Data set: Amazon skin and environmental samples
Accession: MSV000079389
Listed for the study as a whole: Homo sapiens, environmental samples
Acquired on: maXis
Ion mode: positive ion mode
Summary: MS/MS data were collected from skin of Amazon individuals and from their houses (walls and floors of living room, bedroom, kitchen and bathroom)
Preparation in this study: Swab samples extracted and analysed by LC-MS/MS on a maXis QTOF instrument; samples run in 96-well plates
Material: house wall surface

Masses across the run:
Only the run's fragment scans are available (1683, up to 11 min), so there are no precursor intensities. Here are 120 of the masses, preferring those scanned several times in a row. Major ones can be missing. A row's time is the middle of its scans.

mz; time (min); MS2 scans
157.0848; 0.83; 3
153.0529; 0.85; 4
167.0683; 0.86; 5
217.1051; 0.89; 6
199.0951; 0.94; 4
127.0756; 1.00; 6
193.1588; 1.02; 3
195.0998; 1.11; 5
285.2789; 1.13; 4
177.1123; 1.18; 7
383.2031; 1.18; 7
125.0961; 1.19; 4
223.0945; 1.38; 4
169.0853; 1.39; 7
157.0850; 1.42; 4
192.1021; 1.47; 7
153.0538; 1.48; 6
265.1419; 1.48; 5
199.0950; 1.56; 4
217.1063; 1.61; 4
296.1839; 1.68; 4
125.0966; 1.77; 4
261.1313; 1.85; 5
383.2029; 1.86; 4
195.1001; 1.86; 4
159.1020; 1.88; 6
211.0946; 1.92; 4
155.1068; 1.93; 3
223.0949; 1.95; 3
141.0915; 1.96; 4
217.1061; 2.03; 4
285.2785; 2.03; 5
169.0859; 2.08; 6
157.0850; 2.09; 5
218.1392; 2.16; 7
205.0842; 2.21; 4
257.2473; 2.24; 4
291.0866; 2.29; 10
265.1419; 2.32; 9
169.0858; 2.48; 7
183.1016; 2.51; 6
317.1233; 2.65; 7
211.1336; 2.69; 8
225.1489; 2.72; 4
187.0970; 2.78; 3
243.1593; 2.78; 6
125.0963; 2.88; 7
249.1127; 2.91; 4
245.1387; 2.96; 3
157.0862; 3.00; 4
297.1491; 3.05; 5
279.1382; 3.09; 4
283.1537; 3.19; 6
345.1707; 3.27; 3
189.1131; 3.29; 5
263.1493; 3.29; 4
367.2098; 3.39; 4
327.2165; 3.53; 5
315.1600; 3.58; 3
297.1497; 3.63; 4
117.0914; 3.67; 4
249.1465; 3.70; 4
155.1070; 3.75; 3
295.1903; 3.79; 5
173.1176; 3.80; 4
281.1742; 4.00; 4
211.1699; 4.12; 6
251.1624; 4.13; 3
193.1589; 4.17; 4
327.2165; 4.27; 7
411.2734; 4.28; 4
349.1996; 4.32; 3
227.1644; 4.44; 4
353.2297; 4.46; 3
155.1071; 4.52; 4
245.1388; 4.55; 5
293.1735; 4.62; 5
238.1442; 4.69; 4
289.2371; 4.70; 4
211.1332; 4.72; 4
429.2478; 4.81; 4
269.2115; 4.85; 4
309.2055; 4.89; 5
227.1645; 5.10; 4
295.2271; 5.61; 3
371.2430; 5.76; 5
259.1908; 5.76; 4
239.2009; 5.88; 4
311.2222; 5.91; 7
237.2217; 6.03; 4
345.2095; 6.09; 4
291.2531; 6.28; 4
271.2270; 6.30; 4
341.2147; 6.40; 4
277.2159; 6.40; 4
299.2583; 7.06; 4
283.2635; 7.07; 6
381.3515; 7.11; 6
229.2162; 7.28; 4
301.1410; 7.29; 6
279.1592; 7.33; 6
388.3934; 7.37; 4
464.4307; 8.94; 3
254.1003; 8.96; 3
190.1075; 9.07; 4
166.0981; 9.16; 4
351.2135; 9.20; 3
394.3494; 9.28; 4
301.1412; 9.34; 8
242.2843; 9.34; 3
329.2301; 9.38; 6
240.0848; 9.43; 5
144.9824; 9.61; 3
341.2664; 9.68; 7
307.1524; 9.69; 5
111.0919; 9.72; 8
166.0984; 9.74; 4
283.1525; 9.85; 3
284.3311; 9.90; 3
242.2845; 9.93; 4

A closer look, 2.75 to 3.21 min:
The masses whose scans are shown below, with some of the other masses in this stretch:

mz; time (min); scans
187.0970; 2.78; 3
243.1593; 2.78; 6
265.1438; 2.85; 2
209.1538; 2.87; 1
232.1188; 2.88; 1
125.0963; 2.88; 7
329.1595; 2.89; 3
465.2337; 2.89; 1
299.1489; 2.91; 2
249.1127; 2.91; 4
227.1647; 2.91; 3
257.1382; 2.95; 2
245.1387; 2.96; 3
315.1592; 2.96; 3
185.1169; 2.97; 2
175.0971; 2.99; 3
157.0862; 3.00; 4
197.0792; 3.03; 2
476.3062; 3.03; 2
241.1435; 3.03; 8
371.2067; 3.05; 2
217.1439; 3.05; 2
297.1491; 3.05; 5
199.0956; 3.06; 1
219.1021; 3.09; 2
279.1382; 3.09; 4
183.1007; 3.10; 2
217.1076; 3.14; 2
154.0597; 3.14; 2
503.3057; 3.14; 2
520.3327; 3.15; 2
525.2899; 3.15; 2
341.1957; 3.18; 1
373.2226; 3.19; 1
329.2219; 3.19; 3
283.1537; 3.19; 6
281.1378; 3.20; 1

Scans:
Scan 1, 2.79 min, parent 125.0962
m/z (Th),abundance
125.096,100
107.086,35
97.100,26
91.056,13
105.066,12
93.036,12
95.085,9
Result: Ion formula C8H13O+; adduct and structure open. (p = 0.93).
Assigned peaks:
- 95.085: C7H11+ (loss of CH2O)
- 97.100: C7H13+ (loss of CO)
- 107.086: C8H11+ (loss of H2O)
- 125.096: C8H13O+ (precursor)

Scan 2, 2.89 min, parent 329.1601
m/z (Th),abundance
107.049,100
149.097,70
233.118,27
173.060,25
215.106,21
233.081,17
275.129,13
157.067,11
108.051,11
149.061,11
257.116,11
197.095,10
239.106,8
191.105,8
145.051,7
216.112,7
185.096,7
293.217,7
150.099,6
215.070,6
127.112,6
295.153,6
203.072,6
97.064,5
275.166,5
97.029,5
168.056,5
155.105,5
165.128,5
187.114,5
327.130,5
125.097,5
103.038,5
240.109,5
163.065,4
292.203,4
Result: Ion C16H25O7+, likely [M+H]+ of C16H24O7; structure open. (p = 0.96).
Assigned peaks:
- 97.029: C5H5O2+
- 97.064: C6H9O+
- 107.049: C7H7O+
- 125.097: C8H13O+
- 127.112: C8H15O+
- 149.097: C10H13O+
- 165.128: C11H17O+
- 173.060: C11H9O2+
- 185.096: C13H13O+
- 197.095: C14H13O+
- 215.070: C13H11O3+
- 215.106: C14H15O2+
- 233.081: C13H13O4+
- 233.118: C14H17O3+
- 239.106: C16H15O2+
- 257.116: C16H17O3+
- 275.129: C16H19O4+ (loss of 3 H2O)
Possible structures for C16H24O7 [M+H]+ (probability):
- Rhododendrin, CC(CCc1ccc(O)cc1)OC1OC(CO)C(O)C(O)C1O: 32%
- CC(O)CCc1ccc(OC2OC(CO)C(O)C(O)C2O)cc1: 10%
- not listed: 58%

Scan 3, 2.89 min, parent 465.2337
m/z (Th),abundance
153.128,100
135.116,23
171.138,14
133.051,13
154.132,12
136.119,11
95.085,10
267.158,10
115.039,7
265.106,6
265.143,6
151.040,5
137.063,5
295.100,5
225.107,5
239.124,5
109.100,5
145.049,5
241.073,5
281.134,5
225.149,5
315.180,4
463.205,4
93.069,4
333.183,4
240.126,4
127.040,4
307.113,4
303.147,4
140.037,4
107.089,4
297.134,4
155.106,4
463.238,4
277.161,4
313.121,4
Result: Ion formula C21H37O11+; adduct and structure open. (p = 1.00).
Assigned peaks:
- 93.069: C7H9+
- 95.085: C7H11+
- 115.039: C5H7O3+
- 135.116: C10H15+
- 145.049: C6H9O4+
- 151.040: C8H7O3+
- 153.128: C10H17O+
- 171.138: C10H19O2+
- 225.149: C13H21O3+
- 267.158: C15H23O4+
- 315.180: C16H27O6+

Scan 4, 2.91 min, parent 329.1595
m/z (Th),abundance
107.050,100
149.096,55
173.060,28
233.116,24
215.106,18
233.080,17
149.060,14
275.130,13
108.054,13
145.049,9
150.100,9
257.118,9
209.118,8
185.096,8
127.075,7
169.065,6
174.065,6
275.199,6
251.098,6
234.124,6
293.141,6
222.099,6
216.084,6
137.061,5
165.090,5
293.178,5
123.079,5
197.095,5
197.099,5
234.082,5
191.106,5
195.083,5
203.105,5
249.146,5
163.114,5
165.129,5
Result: Ion C16H25O7+, likely [M+H]+ of C16H24O7; structure open. (p = 0.95).
Assigned peaks:
- 107.050: C7H7O+
- 127.075: C7H11O2+
- 145.049: C6H9O4+
- 149.060: C9H9O2+
- 149.096: C10H13O+
- 165.090: C10H13O2+
- 169.065: C12H9O+
- 173.060: C11H9O2+
- 185.096: C13H13O+
- 191.106: C12H15O2+
- 197.095: C14H13O+
- 203.105: C13H15O2+
- 209.118: C12H17O3+
- 215.106: C14H15O2+
- 233.080: C13H13O4+
- 233.116: C14H17O3+
- 257.118: C16H17O3+
Possible structures for C16H24O7 [M+H]+ (probability):
- Rhododendrin, CC(CCc1ccc(O)cc1)OC1OC(CO)C(O)C(O)C1O: 24%
- CC(O)CCc1ccc(OC2OC(CO)C(O)C(O)C2O)cc1: 3%
- not listed: 73%

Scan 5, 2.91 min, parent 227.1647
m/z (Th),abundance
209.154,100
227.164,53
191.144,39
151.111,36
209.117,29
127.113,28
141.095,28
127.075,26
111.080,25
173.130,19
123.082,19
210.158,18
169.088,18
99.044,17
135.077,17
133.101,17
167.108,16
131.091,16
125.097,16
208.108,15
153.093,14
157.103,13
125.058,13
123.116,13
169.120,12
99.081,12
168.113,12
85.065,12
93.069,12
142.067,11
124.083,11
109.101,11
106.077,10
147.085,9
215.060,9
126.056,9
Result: Ion formula C13H23O3+; adduct and structure open. (p = 0.97).
Assigned peaks:
- 85.065: C5H9O+
- 93.069: C7H9+
- 99.044: C5H7O2+
- 99.081: C6H11O+
- 106.077: C8H10+•
- 109.101: C8H13+
- 111.080: C7H11O+
- 123.116: C9H15+
- 127.075: C7H11O2+
- 127.113: C8H15O+
- 133.101: C10H13+
- 151.111: C10H15O+ (loss of C3H8O2)
- 191.144: C13H19O+ (loss of 2 H2O)
- 209.154: C13H21O2+ (loss of H2O)
- 227.164: C13H23O3+ (precursor)

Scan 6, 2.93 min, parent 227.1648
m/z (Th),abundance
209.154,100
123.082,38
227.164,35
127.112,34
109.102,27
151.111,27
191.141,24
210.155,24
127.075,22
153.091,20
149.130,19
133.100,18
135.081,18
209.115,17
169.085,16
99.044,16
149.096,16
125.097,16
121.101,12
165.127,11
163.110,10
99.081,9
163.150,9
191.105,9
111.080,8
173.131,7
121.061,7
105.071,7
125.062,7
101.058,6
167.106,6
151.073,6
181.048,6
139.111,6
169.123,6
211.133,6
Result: Ion C13H23O3+, likely [M+H]+ of C13H22O3; structure open. (p = 0.92).
Assigned peaks:
- 99.044: C5H7O2+
- 99.081: C6H11O+
- 105.071: C8H9+
- 111.080: C7H11O+
- 121.101: C9H13+
- 127.075: C7H11O2+
- 127.112: C8H15O+
- 133.100: C10H13+
- 149.096: C10H13O+
- 151.111: C10H15O+ (loss of C3H8O2)
- 153.091: C9H13O2+ (loss of C4H10O)
- 165.127: C11H17O+ (loss of C2H6O2)
- 167.106: C10H15O2+ (loss of C3H8O)
- 169.085: C9H13O3+ (loss of C4H10)
- 169.123: C10H17O2+ (loss of C3H6O)
- 209.154: C13H21O2+ (loss of H2O)
- 211.133: C12H19O3+ (loss of CH4)
- 227.164: C13H23O3+ (precursor)

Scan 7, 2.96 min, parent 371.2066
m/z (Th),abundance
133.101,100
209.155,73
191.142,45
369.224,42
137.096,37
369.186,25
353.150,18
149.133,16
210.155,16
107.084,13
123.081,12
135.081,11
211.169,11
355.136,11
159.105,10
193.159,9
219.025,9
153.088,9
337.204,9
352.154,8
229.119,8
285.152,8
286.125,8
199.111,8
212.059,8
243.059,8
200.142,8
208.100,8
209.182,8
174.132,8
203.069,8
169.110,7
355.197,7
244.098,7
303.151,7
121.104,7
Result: Ion formula C19H31O7+; adduct and structure open. (p = 0.96).
Assigned peaks:
- 123.081: C8H11O+
- 133.101: C10H13+
- 135.081: C9H11O+
- 137.096: C9H13O+
- 149.133: C11H17+
- 191.142: C13H19O+
- 193.159: C13H21O+
- 199.111: C14H15O+
- 203.069: C12H11O3+
- 209.155: C13H21O2+
- 211.169: C13H23O2+

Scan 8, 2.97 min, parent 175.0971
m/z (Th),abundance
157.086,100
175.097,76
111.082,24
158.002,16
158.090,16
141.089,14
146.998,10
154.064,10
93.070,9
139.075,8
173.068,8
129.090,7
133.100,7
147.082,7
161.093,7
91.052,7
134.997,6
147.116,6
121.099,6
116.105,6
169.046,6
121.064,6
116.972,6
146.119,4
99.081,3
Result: Ion C8H15O4+, likely [M+H]+ of C8H14O4; structure open. (p = 0.93).
Assigned peaks:
- 93.070: C7H9+
- 121.064: C8H9O+ (loss of 3 H2O)
- 139.075: C8H11O2+ (loss of 2 H2O)
- 157.086: C8H13O3+ (loss of H2O)
- 175.097: C8H15O4+ (precursor)

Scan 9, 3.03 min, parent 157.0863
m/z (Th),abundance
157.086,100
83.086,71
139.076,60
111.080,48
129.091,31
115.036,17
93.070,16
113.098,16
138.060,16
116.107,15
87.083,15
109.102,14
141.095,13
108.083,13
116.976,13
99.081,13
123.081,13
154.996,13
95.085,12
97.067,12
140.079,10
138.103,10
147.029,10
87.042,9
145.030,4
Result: Ion formula C8H13O3+; adduct and structure open. (p = 0.99).
Assigned peaks:
- 83.086: C6H11+ (loss of C2H2O3)
- 93.070: C7H9+ (loss of CH2O2 + H2O)
- 95.085: C7H11+ (loss of CH2O3)
- 99.081: C6H11O+ (loss of C2H2O2)
- 111.080: C7H11O+ (loss of CH2O2)
- 129.091: C7H13O2+ (loss of CO)
- 139.076: C8H11O2+ (loss of H2O)
- 157.086: C8H13O3+ (precursor)

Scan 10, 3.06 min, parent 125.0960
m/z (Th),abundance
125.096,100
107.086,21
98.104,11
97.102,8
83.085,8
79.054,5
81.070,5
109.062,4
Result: Ion C8H13O+, likely [M+H]+ of C8H12O; structure open. (p = 0.84).
Assigned peaks:
- 79.054: C6H7+ (loss of C2H6O)
- 81.070: C6H9+ (loss of C2H4O)
- 83.085: C6H11+ (loss of C2H2O)
- 107.086: C8H11+ (loss of H2O)
- 125.096: C8H13O+ (precursor)
Possible structures (probability):
- gamma-Octanolactone, CCCCC1CCC(=O)O1 as [M+H-H2O]+: 10%
- 3-Isopropyl-2-cyclopenten-1-one, CC(C)C1=CC(=O)CC1 as [M+H]+: 4%
- 2,5-dimethylcyclohex-2-en-1-one, CC1=CCC(C)CC1=O as [M+H]+: 3%
- not listed: 83%

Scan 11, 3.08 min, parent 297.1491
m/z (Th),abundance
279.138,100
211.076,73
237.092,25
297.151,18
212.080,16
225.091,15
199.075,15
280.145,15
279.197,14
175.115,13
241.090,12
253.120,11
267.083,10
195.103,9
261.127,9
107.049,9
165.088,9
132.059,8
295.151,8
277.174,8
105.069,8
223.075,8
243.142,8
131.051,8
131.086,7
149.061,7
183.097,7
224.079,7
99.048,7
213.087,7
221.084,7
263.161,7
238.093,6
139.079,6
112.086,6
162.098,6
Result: Ion C19H21O3+, likely [M+H]+ of C19H20O3; structure open. (p = 0.93).
Assigned peaks:
- 105.069: C8H9+
- 107.049: C7H7O+
- 131.086: C10H11+
- 195.103: C11H15O3+
- 199.075: C13H11O2+ (loss of C6H10O)
- 211.076: C14H11O2+ (loss of C5H10O)
- 223.075: C15H11O2+ (loss of C4H10O)
- 225.091: C15H13O2+ (loss of C4H8O)
- 237.092: C16H13O2+ (loss of C3H8O)
- 261.127: C19H17O+ (loss of 2 H2O)
- 279.138: C19H19O2+ (loss of H2O)
- 280.145: C19H20O2+•
- 297.151: C19H21O3+ (precursor)
Possible structures for C19H20O3 [M+H]+ (probability):
- Acerogenin L, O=C1CCCCc2ccc(cc2)Oc2cc(ccc2O)CC1: 11%
- Oc1ccc2cc1Oc1ccc(cc1)CCC(O)CCC=C2 (in silico): 5%
- not listed: 84%

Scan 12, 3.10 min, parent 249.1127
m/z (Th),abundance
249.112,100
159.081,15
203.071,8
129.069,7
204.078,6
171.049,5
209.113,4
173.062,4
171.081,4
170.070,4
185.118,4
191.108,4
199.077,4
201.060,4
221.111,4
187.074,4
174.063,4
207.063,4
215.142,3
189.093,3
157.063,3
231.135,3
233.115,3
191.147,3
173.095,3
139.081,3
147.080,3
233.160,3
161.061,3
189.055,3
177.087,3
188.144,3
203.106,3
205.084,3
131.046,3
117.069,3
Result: Ion formula C14H17O4+; adduct and structure open.

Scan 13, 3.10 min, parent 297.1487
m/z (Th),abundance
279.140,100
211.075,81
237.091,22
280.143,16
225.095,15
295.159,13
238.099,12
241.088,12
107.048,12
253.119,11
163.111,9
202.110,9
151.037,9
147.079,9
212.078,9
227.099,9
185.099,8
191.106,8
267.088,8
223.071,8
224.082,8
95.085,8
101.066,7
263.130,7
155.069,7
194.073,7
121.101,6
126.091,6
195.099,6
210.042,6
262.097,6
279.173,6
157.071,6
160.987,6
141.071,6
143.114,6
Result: Ion formula C19H21O3+; adduct and structure open. A better scan would help confirm this.

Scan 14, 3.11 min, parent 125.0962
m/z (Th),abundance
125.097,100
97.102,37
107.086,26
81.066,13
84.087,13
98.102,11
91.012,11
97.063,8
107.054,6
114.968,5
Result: Ion formula C8H13O+; adduct and structure open. A better scan would help confirm this.

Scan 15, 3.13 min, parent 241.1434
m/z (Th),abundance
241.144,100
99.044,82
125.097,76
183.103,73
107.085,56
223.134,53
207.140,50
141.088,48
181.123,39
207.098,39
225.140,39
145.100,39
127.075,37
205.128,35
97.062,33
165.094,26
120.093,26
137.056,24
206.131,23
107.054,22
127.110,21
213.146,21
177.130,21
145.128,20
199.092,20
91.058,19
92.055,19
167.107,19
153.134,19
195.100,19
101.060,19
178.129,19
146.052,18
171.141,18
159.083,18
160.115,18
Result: Best ion formula, uncertain: C13H21O4+.

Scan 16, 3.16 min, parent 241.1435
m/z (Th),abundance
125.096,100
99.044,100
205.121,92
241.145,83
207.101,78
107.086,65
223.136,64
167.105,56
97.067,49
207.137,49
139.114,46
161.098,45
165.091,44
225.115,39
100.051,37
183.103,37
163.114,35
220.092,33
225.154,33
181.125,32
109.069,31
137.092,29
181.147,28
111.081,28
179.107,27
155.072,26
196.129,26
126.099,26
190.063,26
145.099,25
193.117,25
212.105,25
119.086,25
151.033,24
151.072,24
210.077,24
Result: Ion formula C13H21O4+; adduct and structure open.

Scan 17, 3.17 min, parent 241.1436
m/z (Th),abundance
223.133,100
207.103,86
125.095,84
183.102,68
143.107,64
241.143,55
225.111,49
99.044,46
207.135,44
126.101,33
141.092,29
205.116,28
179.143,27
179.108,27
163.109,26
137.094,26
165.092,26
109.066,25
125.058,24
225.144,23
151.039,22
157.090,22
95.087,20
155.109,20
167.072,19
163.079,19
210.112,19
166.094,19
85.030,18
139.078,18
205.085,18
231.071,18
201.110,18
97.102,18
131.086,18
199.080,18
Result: Best ion formula, uncertain: C13H21O4+. (p = 0.73).
Assigned peaks:
- 95.087: C7H11+
- 99.044: C5H7O2+
- 125.095: C8H13O+
- 131.086: C10H11+
- 141.092: C8H13O2+
- 143.107: C8H15O2+ (loss of C5H6O2)
- 165.092: C10H13O2+ (loss of C3H8O2)
- 179.108: C11H15O2+ (loss of C2H6O2)
- 179.143: C12H19O+ (loss of CH2O3)
- 183.102: C10H15O3+ (loss of C3H6O)
- 207.103: C12H15O3+
- 223.133: C13H19O3+ (loss of H2O)
- 225.111: C12H17O4+ (loss of CH4)
- 241.143: C13H21O4+ (precursor)

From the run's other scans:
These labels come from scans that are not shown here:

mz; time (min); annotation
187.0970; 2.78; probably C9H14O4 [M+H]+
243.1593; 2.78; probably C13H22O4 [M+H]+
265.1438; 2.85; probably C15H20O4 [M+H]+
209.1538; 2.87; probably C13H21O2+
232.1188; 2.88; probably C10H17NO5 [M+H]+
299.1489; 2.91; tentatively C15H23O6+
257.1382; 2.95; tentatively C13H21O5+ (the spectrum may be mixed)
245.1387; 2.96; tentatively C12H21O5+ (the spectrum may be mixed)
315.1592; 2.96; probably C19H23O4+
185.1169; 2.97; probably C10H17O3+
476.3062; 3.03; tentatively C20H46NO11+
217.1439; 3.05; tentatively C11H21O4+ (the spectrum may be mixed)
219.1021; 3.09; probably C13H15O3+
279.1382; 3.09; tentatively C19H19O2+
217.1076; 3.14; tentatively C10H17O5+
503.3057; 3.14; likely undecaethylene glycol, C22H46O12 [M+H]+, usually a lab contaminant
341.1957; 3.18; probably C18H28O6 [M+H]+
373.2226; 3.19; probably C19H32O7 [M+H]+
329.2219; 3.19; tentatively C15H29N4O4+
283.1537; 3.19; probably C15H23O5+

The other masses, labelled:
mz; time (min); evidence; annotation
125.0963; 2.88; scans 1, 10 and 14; probably C8H12O [M+H]+
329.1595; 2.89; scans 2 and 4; probably C16H24O7 [M+H]+
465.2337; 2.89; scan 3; C21H37O11+
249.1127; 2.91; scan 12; probably C14H17O4+
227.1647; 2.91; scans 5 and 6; probably C13H22O3 [M+H]+
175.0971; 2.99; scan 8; probably C8H14O4 [M+H]+
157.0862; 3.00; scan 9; C8H13O3+
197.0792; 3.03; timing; probably [M+Na]+ of the molecule that gives 175.0971 (C8H14O4)
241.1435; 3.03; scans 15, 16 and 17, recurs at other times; tentatively C13H21O4+ (perhaps background, or a peak's tail)
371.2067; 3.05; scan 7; C19H31O7+
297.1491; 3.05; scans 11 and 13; probably C19H20O3 [M+H]+
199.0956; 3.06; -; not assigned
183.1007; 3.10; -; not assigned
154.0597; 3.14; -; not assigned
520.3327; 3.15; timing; probably [M+NH4]+ of the molecule that gives 503.3057 (likely undecaethylene glycol), usually a lab contaminant
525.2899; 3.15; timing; probably [M+Na]+ of the molecule that gives 503.3057 (likely undecaethylene glycol), usually a lab contaminant
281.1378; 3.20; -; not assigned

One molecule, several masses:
- At 2.99 min, 2 masses probably come from one molecule, C8H14O4: 175.0971 [M+H]+ and 197.0792 [M+Na]+.
- At 3.14 min, 3 masses probably come from one molecule, likely undecaethylene glycol (C22H46O12), usually a lab contaminant: 503.3057 [M+H]+, 525.2899 [M+Na]+ and 520.3327 [M+NH4]+.